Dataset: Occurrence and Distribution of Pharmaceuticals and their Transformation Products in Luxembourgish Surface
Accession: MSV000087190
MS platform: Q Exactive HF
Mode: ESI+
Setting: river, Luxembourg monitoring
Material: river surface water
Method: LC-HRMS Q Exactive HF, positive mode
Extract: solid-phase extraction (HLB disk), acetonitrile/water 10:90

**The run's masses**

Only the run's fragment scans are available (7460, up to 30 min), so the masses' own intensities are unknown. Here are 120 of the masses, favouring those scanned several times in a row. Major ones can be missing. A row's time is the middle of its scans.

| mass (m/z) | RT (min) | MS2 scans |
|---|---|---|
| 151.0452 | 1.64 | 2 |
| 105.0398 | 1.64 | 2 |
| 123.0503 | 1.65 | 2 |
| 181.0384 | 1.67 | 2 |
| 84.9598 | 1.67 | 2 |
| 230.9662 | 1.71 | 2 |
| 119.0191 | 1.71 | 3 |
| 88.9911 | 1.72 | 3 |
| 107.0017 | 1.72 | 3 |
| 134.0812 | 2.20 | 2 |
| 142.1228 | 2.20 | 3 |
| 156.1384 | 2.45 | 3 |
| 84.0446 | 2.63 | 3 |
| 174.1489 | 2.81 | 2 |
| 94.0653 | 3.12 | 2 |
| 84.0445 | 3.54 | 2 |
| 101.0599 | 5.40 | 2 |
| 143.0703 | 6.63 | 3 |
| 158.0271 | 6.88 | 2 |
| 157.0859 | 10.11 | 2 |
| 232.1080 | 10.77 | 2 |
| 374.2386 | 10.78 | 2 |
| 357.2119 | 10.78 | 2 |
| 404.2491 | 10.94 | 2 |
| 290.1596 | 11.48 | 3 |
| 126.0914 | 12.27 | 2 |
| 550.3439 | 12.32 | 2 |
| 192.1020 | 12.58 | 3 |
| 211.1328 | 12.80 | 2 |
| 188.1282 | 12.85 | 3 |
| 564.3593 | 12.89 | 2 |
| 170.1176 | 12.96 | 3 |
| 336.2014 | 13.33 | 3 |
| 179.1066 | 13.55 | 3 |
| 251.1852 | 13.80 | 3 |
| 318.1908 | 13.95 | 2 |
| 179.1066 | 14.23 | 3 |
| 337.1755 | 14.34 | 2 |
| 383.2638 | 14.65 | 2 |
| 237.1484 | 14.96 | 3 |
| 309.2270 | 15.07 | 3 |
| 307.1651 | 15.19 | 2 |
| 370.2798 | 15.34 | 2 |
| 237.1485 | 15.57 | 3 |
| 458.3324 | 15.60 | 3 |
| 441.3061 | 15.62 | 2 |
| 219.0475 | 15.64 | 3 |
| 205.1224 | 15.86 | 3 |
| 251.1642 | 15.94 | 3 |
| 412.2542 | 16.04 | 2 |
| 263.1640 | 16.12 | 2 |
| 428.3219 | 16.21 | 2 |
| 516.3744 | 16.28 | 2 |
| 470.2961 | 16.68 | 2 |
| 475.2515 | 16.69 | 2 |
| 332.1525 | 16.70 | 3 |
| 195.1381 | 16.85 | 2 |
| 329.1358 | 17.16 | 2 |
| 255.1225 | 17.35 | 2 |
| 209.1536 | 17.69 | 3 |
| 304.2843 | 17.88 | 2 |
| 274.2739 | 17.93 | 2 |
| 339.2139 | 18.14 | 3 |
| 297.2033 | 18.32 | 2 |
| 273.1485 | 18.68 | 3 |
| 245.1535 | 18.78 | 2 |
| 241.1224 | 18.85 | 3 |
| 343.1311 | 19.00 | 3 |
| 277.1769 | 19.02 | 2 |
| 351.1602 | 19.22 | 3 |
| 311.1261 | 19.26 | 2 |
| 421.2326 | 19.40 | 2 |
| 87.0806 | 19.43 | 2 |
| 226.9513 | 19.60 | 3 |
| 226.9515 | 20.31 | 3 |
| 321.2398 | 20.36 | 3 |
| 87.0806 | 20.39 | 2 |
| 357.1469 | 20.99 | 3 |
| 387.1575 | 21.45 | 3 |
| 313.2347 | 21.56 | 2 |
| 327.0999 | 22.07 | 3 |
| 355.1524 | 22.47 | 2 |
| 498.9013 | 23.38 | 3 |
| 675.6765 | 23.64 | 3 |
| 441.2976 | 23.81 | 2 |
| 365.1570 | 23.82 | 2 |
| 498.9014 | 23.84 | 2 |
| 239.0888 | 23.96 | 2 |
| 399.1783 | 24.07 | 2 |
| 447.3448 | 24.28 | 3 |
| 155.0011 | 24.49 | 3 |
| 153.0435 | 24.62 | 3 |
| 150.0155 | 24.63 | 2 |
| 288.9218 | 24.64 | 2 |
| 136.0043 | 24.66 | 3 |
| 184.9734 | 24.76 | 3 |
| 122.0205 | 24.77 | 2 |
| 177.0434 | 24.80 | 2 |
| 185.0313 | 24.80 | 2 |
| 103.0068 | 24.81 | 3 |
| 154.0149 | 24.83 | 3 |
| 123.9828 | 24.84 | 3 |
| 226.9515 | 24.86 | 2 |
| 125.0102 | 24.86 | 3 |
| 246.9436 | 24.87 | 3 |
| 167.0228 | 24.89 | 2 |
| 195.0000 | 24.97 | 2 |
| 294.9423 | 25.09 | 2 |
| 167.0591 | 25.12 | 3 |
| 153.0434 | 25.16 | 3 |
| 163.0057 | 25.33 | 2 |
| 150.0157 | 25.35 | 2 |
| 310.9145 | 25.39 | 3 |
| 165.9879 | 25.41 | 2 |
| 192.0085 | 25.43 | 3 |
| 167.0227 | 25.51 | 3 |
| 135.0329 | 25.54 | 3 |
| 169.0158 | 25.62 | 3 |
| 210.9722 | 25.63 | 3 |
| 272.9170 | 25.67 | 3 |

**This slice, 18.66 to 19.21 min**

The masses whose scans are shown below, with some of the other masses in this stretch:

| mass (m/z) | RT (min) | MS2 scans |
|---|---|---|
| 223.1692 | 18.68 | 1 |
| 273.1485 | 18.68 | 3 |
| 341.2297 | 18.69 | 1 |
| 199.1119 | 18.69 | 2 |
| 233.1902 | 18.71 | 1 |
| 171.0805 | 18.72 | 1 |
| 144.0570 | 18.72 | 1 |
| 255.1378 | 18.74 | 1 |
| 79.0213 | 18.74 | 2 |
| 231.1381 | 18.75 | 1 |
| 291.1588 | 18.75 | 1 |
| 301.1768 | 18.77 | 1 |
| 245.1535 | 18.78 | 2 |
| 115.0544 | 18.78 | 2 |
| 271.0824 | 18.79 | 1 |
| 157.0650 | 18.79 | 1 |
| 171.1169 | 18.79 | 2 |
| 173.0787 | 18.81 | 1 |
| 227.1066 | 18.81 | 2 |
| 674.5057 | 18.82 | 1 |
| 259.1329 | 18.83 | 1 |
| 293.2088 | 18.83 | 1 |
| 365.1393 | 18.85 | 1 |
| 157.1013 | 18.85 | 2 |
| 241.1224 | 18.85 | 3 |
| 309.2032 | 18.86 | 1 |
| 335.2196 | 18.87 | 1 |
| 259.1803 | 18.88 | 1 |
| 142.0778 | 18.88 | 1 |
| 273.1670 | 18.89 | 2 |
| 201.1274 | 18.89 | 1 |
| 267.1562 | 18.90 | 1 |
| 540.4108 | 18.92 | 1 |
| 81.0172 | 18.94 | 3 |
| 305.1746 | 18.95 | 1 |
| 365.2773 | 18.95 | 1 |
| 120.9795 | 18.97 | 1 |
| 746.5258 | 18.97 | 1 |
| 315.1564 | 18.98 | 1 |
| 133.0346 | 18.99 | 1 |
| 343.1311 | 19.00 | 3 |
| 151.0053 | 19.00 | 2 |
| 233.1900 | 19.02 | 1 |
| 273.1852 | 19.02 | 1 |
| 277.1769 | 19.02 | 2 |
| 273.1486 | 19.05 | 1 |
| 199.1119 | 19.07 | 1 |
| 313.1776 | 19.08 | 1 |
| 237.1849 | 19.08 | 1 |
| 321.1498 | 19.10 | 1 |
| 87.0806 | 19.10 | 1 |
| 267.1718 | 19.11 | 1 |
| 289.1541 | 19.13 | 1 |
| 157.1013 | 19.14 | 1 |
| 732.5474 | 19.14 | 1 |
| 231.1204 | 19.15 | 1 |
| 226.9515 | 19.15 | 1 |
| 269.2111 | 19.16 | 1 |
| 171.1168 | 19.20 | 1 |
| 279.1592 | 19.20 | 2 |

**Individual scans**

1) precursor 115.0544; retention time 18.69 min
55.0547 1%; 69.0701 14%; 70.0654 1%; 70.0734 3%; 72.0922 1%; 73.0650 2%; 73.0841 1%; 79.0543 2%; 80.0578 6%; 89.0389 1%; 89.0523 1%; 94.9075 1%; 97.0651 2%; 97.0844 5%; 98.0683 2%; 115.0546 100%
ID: Low-mass fragments fit 89.0389 C7H5+.

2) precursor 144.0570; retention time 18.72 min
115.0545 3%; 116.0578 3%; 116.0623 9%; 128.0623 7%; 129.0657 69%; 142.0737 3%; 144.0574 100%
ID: Precursor loses CO to 116.0623.

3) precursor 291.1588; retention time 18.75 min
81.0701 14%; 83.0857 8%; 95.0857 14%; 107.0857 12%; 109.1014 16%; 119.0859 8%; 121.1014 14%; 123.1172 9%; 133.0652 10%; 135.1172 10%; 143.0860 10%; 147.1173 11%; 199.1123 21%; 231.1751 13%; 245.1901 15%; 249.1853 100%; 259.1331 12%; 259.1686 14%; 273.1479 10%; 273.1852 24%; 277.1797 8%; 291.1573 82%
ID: Precursor loses H2O to 273.1479, CH4O to 259.1331. Low-mass fragments fit 147.1173 C11H15+, 143.0860 C11H11+, 135.1172 C10H15+, 123.1172 C9H15+, 121.1014 C9H13+, 119.0859 C9H11+, 109.1014 C8H13+, 107.0857 C8H11+, 95.0857 C7H11+, 83.0857 C6H11+, 81.0701 C6H9+.

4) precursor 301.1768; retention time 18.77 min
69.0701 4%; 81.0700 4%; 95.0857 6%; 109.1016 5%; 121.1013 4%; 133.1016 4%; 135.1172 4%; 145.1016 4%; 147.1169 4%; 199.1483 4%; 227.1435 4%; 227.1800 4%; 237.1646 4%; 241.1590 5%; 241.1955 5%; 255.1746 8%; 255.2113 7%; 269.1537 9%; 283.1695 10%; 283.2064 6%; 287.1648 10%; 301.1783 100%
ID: Low-mass fragments fit 147.1169 C11H15+, 145.1016 C11H13+, 135.1172 C10H15+, 133.1016 C10H13+, 121.1013 C9H13+, 109.1016 C8H13+, 95.0857 C7H11+, 81.0700 C6H9+, 69.0701 C5H9+.

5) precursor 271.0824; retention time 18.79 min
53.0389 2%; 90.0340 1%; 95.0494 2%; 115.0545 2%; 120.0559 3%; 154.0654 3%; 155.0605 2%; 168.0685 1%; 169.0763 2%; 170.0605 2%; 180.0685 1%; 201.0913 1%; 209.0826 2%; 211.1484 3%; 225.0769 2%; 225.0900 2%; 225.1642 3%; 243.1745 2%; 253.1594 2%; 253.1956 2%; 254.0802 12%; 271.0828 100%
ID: Precursor loses CH2O2 to 225.0769. Candidate ion formulas, none certain: C13H11N4O3+ 0.71. The first would be C13H10N4O3 as [M+H]+. Under C13H11N4O3+: assigned ions: 225.0769 C12H9N4O+, 209.0826 C12H9N4+, 170.0605 C11H8NO+, 169.0763 C11H9N2+, 155.0605 C10H7N2+, 154.0654 C11H8N+, 120.0559 C6H6N3+, 115.0545 C9H7+, 95.0494 C6H7O+, 90.0340 C6H4N+, 53.0389 C4H5+.

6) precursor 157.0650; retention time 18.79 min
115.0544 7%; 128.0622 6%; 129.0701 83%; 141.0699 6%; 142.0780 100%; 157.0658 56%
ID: Ion formula C11H9O+; adduct and structure open.

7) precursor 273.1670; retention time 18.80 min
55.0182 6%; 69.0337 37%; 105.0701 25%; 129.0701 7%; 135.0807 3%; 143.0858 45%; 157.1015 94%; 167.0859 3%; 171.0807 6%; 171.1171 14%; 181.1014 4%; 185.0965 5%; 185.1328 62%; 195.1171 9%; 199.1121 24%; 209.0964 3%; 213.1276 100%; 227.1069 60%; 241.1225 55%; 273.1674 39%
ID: Low-mass fragments fit 171.1171 C13H15+, 157.1015 C12H13+, 143.0858 C11H11+, 129.0701 C10H9+, 105.0701 C8H9+, 69.0337 C4H5O+, 55.0182 C3H3O+.

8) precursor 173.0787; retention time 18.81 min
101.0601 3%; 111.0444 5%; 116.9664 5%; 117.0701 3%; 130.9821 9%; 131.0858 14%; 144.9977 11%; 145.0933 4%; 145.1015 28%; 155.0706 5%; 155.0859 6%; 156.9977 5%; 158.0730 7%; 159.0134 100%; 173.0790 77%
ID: Best ion formula, uncertain: C6H14NaO4+. Another ion of the same compound would help confirm this.

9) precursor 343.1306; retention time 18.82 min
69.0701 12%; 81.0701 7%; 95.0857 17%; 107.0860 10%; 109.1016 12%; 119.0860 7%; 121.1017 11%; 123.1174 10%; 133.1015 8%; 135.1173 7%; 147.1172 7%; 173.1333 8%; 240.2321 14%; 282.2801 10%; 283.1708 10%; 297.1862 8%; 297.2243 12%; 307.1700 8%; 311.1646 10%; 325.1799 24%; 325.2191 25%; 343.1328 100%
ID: Best ion formula, uncertain: C21H20NaO3+. Another ion of the same compound would help confirm this.
Peak formulas, by exact mass:
69.0701 C5H9+
81.0701 C6H9+
95.0857 C7H11+
107.0860 C8H11+
109.1016 C8H13+
119.0860 C9H11+
121.1017 C9H13+
123.1174 C9H15+
133.1015 C10H13+
135.1173 C10H15+
147.1172 C11H15+ (loss of C10H5NaO3)
173.1333 C13H17+ (loss of C8H3NaO3)
343.1328 C21H20NaO3+ precursor

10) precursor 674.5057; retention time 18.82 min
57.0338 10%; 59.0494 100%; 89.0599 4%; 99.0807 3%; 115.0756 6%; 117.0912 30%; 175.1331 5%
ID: [M+NH4]+ of C33H68O12, probably PPG (11), CC(O)COC(C)COC(C)COC(C)COC(C)COC(C)COC(C)COC(C)COC(C)COC(C)COC(C)CO.
Possible structures for C33H68O12 [M+NH4]+ (probability):
85% PPG (11), CC(O)COC(C)COC(C)COC(C)COC(C)COC(C)COC(C)COC(C)COC(C)COC(C)COC(C)CO
15% other
Peak formulas, by exact mass:
57.0338 C3H5O+
59.0494 C3H7O+
89.0599 C4H9O2+ from *COC(C)CO
115.0756 C6H11O2+
117.0912 C6H13O2+
175.1331 C9H19O3+

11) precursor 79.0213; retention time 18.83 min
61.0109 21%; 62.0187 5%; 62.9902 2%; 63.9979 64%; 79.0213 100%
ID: Dimethyl sulfoxide, C[S+](C)[O-]; C2H6OS, [M+H]+. No standard was run.
Possible structures for C2H6OS [M+H]+ (probability):
90% Dimethyl sulfoxide, C[S+](C)[O-]
10% other
Peak formulas, by exact mass:
61.0109 C2H5S+ (loss of H2O)
79.0213 C2H7OS+ precursor

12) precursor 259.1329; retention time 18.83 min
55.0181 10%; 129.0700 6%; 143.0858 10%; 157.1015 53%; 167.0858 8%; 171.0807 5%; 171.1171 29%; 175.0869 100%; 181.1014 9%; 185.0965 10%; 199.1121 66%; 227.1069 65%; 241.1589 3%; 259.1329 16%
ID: Best ion formula, uncertain: C16H19O3+.
Peak formulas, by exact mass:
55.0181 C3H3O+
129.0700 C10H9+ (loss of C6H10O3)
143.0858 C11H11+ (loss of C5H8O3)
157.1015 C12H13+ (loss of C4H6O3)
167.0858 C13H11+ (loss of C3H8O3)
171.0807 C12H11O+ (loss of C4H8O2)
171.1171 C13H15+ (loss of C3H4O3)
181.1014 C14H13+ (loss of C2H6O3)
185.0965 C13H13O+ (loss of C3H6O2)
199.1121 C14H15O+ (loss of C2H4O2)
227.1069 C15H15O2+ (loss of CH4O)
259.1329 C16H19O3+ precursor

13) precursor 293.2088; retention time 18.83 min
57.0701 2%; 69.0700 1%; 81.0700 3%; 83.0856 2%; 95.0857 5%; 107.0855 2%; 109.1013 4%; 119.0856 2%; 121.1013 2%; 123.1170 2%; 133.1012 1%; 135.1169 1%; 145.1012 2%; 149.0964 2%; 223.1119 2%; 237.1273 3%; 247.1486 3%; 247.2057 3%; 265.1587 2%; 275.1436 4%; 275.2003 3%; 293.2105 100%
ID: Low-mass fragments fit 123.1170 C9H15+, 109.1013 C8H13+, 95.0857 C7H11+, 83.0856 C6H11+, 81.0700 C6H9+, 69.0700 C5H9+, 57.0701 C4H9+.

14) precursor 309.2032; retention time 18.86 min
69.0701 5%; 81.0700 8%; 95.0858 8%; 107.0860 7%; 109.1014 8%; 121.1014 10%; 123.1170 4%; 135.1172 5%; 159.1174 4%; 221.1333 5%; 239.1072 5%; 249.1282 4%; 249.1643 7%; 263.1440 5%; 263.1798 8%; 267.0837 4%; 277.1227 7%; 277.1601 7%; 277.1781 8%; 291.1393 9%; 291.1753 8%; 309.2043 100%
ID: Best ion formula, uncertain: C16H30NaO4+. This spectrum alone may not be enough to confirm it.

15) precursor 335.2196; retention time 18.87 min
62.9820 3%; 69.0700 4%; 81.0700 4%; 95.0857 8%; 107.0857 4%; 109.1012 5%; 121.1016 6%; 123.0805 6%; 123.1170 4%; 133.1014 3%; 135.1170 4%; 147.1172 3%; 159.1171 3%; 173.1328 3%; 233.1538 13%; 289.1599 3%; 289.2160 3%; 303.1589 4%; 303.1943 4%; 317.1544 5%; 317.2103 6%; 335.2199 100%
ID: Best ion formula, uncertain: C18H32NaO4+.
Peak formulas, by exact mass:
69.0700 C5H9+
81.0700 C6H9+
95.0857 C7H11+
107.0857 C8H11+
109.1012 C8H13+
121.1016 C9H13+
123.0805 C8H11O+
123.1170 C9H15+
133.1014 C10H13+
135.1170 C10H15+
147.1172 C11H15+
159.1171 C12H15+
173.1328 C13H17+
233.1538 C15H21O2+
303.1943 C17H28NaO3+ (loss of CH4O)
317.2103 C18H30NaO3+ (loss of H2O)
335.2199 C18H32NaO4+ precursor

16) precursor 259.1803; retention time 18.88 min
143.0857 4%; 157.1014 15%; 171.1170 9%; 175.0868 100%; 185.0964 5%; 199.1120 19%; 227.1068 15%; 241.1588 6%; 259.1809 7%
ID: Best ion formula, uncertain: C16H23N2O+.
Possible structures for C16H22N2O [M+H]+ (probability):
13% CCC(C)C(C)Nc1cc(OC)cc2cccnc12 (in silico)
87% other
Peak formulas, by exact mass:
143.0857 C11H11+ (loss of C5H12N2O)
157.1014 C12H13+ (loss of C4H10N2O)
171.1170 C13H15+ (loss of C3H8N2O)
175.0868 C10H11N2O+ (loss of C6H12)
185.0964 C13H13O+ (loss of C3H10N2)
199.1120 C14H15O+ (loss of C2H8N2)
259.1809 C16H23N2O+ precursor

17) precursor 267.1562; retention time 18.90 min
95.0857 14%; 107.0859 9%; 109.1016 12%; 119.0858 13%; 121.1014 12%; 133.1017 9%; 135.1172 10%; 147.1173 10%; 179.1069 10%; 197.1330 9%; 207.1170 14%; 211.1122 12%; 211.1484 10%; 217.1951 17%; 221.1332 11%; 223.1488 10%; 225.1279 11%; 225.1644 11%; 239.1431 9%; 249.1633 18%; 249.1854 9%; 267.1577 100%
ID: Best ion formula, uncertain: C13H24NaO4+. Another ion of the same compound would help confirm this.

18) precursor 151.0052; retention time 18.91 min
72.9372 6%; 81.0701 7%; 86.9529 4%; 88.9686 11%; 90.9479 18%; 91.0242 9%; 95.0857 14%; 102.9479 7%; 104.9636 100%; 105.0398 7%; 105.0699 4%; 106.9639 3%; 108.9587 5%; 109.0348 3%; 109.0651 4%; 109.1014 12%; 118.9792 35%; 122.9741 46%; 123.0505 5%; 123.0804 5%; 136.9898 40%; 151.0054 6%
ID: Reads as inorganic or metal-containing ion.

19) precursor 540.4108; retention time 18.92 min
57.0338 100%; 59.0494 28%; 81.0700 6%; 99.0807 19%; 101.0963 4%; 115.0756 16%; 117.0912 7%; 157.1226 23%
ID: C27H58NO9+; most likely C27H54O9 as [M+NH4]+. No structure assigned.
Possible structures for C27H54O9 [M+NH4]+ (probability):
19% C=CCOCC(C)OCC(C)OCC(C)OCC(C)OCC(C)OCC(C)OCC(C)OCC(C)O (in silico)
3% C=CCOC(C)COC(C)COC(C)COC(C)COC(C)COC(C)COC(C)COC(C)CO (in silico)
78% other
Peak formulas, by exact mass:
57.0338 C3H5O+
59.0494 C3H7O+
81.0700 C6H9+
99.0807 C6H11O+
101.0963 C6H13O+
115.0756 C6H11O2+
117.0912 C6H13O2+
157.1226 C9H17O2+

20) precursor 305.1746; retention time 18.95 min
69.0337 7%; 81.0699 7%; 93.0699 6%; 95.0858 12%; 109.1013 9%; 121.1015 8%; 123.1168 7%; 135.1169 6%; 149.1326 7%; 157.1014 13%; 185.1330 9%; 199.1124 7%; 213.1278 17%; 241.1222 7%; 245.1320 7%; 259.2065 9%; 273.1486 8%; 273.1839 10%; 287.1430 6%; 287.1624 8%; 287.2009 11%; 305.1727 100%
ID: Precursor loses CH4O to 273.1486. Candidate ion formulas, none certain: C18H25O4+ 0.79. Under C18H25O4+: assigned ions: 273.1486 C17H21O3+, 241.1222 C16H17O2+, 213.1278 C15H17O+, 199.1124 C14H15O+, 185.1330 C14H17+, 157.1014 C12H13+, 149.1326 C11H17+, 135.1169 C10H15+, 123.1168 C9H15+, 121.1015 C9H13+, 109.1013 C8H13+, 95.0858 C7H11+, 93.0699 C7H9+, 81.0699 C6H9+, 69.0337 C4H5O+.

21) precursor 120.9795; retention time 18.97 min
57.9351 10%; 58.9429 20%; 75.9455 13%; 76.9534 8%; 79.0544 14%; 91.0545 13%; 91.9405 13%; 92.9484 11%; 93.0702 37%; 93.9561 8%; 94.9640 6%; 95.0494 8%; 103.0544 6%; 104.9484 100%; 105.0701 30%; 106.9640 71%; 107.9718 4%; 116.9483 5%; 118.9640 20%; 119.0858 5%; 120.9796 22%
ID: Reads as inorganic or metal-containing ion.

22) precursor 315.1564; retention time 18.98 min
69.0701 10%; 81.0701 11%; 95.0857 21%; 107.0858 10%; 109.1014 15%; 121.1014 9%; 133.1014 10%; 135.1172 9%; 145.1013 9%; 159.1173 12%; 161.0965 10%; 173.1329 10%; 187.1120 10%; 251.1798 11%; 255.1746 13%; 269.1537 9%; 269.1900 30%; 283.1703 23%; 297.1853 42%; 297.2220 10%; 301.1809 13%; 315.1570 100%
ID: Best ion formula, uncertain: C17H24NaO4+. A better scan would help confirm this.
Peak formulas, by exact mass:
69.0701 C5H9+
81.0701 C6H9+
95.0857 C7H11+
107.0858 C8H11+
109.1014 C8H13+
121.1014 C9H13+ (loss of C8H11NaO4)
133.1014 C10H13+ (loss of C7H11NaO4)
135.1172 C10H15+ (loss of C7H9NaO4)
145.1013 C11H13+ (loss of C6H11NaO4)
159.1173 C12H15+ (loss of C5H9NaO4)
161.0965 C11H13O+ (loss of C6H11NaO3)
173.1329 C13H17+ (loss of C4H7NaO4)
187.1120 C13H15O+ (loss of C4H9NaO3)
315.1570 C17H24NaO4+ precursor

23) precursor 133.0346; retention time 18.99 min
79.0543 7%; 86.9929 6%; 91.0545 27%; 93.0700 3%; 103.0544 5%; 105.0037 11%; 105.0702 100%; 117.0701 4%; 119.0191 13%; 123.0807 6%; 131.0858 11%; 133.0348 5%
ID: Probably not a sample metabolite as such: magnesium adduct ion, MgC3H9O4+. A better scan would help confirm this.

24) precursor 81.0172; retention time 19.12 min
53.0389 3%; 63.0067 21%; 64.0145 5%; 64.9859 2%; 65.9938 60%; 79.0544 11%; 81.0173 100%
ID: Precursor loses H2O to 63.0067.

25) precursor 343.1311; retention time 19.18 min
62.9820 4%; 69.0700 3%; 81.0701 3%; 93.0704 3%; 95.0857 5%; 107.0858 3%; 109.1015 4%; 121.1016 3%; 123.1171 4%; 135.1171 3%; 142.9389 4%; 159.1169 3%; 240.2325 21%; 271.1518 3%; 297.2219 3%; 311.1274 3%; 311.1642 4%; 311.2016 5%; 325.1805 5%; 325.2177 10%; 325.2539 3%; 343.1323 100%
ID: Best ion formula, uncertain: C21H20NaO3+. Another ion of the same compound would help confirm this.

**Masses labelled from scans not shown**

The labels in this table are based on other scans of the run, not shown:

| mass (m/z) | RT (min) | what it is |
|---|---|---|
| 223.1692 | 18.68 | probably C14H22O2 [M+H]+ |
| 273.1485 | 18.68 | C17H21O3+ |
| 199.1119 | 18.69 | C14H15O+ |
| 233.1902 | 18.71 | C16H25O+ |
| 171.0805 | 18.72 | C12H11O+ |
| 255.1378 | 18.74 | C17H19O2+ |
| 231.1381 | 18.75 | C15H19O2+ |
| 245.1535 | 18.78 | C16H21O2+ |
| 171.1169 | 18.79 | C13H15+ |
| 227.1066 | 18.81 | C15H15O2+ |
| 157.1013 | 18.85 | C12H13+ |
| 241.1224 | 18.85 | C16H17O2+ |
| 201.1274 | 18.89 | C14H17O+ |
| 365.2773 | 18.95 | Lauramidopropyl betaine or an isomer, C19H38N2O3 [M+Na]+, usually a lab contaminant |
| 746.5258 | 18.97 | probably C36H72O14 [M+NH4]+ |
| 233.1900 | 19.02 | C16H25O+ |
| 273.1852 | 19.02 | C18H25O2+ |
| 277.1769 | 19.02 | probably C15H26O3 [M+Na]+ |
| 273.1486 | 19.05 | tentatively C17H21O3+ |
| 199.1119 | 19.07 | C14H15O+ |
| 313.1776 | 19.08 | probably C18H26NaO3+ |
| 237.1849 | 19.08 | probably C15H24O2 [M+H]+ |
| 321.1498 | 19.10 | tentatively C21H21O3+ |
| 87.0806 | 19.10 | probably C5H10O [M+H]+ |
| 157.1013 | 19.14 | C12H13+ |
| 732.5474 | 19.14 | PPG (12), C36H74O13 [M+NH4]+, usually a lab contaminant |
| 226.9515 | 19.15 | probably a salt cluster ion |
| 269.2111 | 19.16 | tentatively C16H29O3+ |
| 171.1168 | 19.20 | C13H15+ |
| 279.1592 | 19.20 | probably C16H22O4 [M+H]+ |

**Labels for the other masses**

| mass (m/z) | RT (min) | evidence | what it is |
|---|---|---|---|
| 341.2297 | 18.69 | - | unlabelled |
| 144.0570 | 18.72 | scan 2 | unlabelled |
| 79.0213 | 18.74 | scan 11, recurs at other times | Dimethyl sulfoxide, C2H6OS [M+H]+, usually a lab contaminant (perhaps background, or a peak's tail) |
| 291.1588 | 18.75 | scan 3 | unlabelled |
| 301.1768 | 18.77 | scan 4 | unlabelled |
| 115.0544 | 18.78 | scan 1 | unlabelled |
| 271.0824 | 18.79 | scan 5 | unlabelled |
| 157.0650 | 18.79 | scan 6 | probably C11H9O+ |
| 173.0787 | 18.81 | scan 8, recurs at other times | tentatively C6H14NaO4+ (perhaps background, or a peak's tail) |
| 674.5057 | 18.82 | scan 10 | likely PPG (11), C33H68O12 [M+NH4]+, usually a lab contaminant |
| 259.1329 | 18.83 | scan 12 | tentatively C16H19O3+ |
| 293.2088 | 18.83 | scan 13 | unlabelled |
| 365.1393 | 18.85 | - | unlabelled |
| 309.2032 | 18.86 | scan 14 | tentatively C16H30NaO4+ |
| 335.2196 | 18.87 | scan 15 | tentatively C18H32NaO4+ |
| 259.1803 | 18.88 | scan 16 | tentatively C16H23N2O+ |
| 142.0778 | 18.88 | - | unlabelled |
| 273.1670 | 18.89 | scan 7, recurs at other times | unlabelled (perhaps background, or a peak's tail) |
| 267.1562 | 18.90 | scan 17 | tentatively C13H24NaO4+ |
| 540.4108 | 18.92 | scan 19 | probably C27H54O9 [M+NH4]+ |
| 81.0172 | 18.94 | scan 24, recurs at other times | unlabelled (perhaps background, or a peak's tail) |
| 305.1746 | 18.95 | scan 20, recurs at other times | unlabelled (perhaps background, or a peak's tail) |
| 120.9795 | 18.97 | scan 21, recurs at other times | probably an inorganic or metal-containing ion (perhaps background, or a peak's tail) |
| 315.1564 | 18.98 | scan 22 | tentatively C17H24NaO4+ |
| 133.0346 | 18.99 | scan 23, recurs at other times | probably a magnesium adduct ion (perhaps background, or a peak's tail) |
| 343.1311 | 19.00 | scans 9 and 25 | tentatively C21H20NaO3+ |
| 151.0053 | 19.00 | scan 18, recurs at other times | probably an inorganic or metal-containing ion (perhaps background, or a peak's tail) |
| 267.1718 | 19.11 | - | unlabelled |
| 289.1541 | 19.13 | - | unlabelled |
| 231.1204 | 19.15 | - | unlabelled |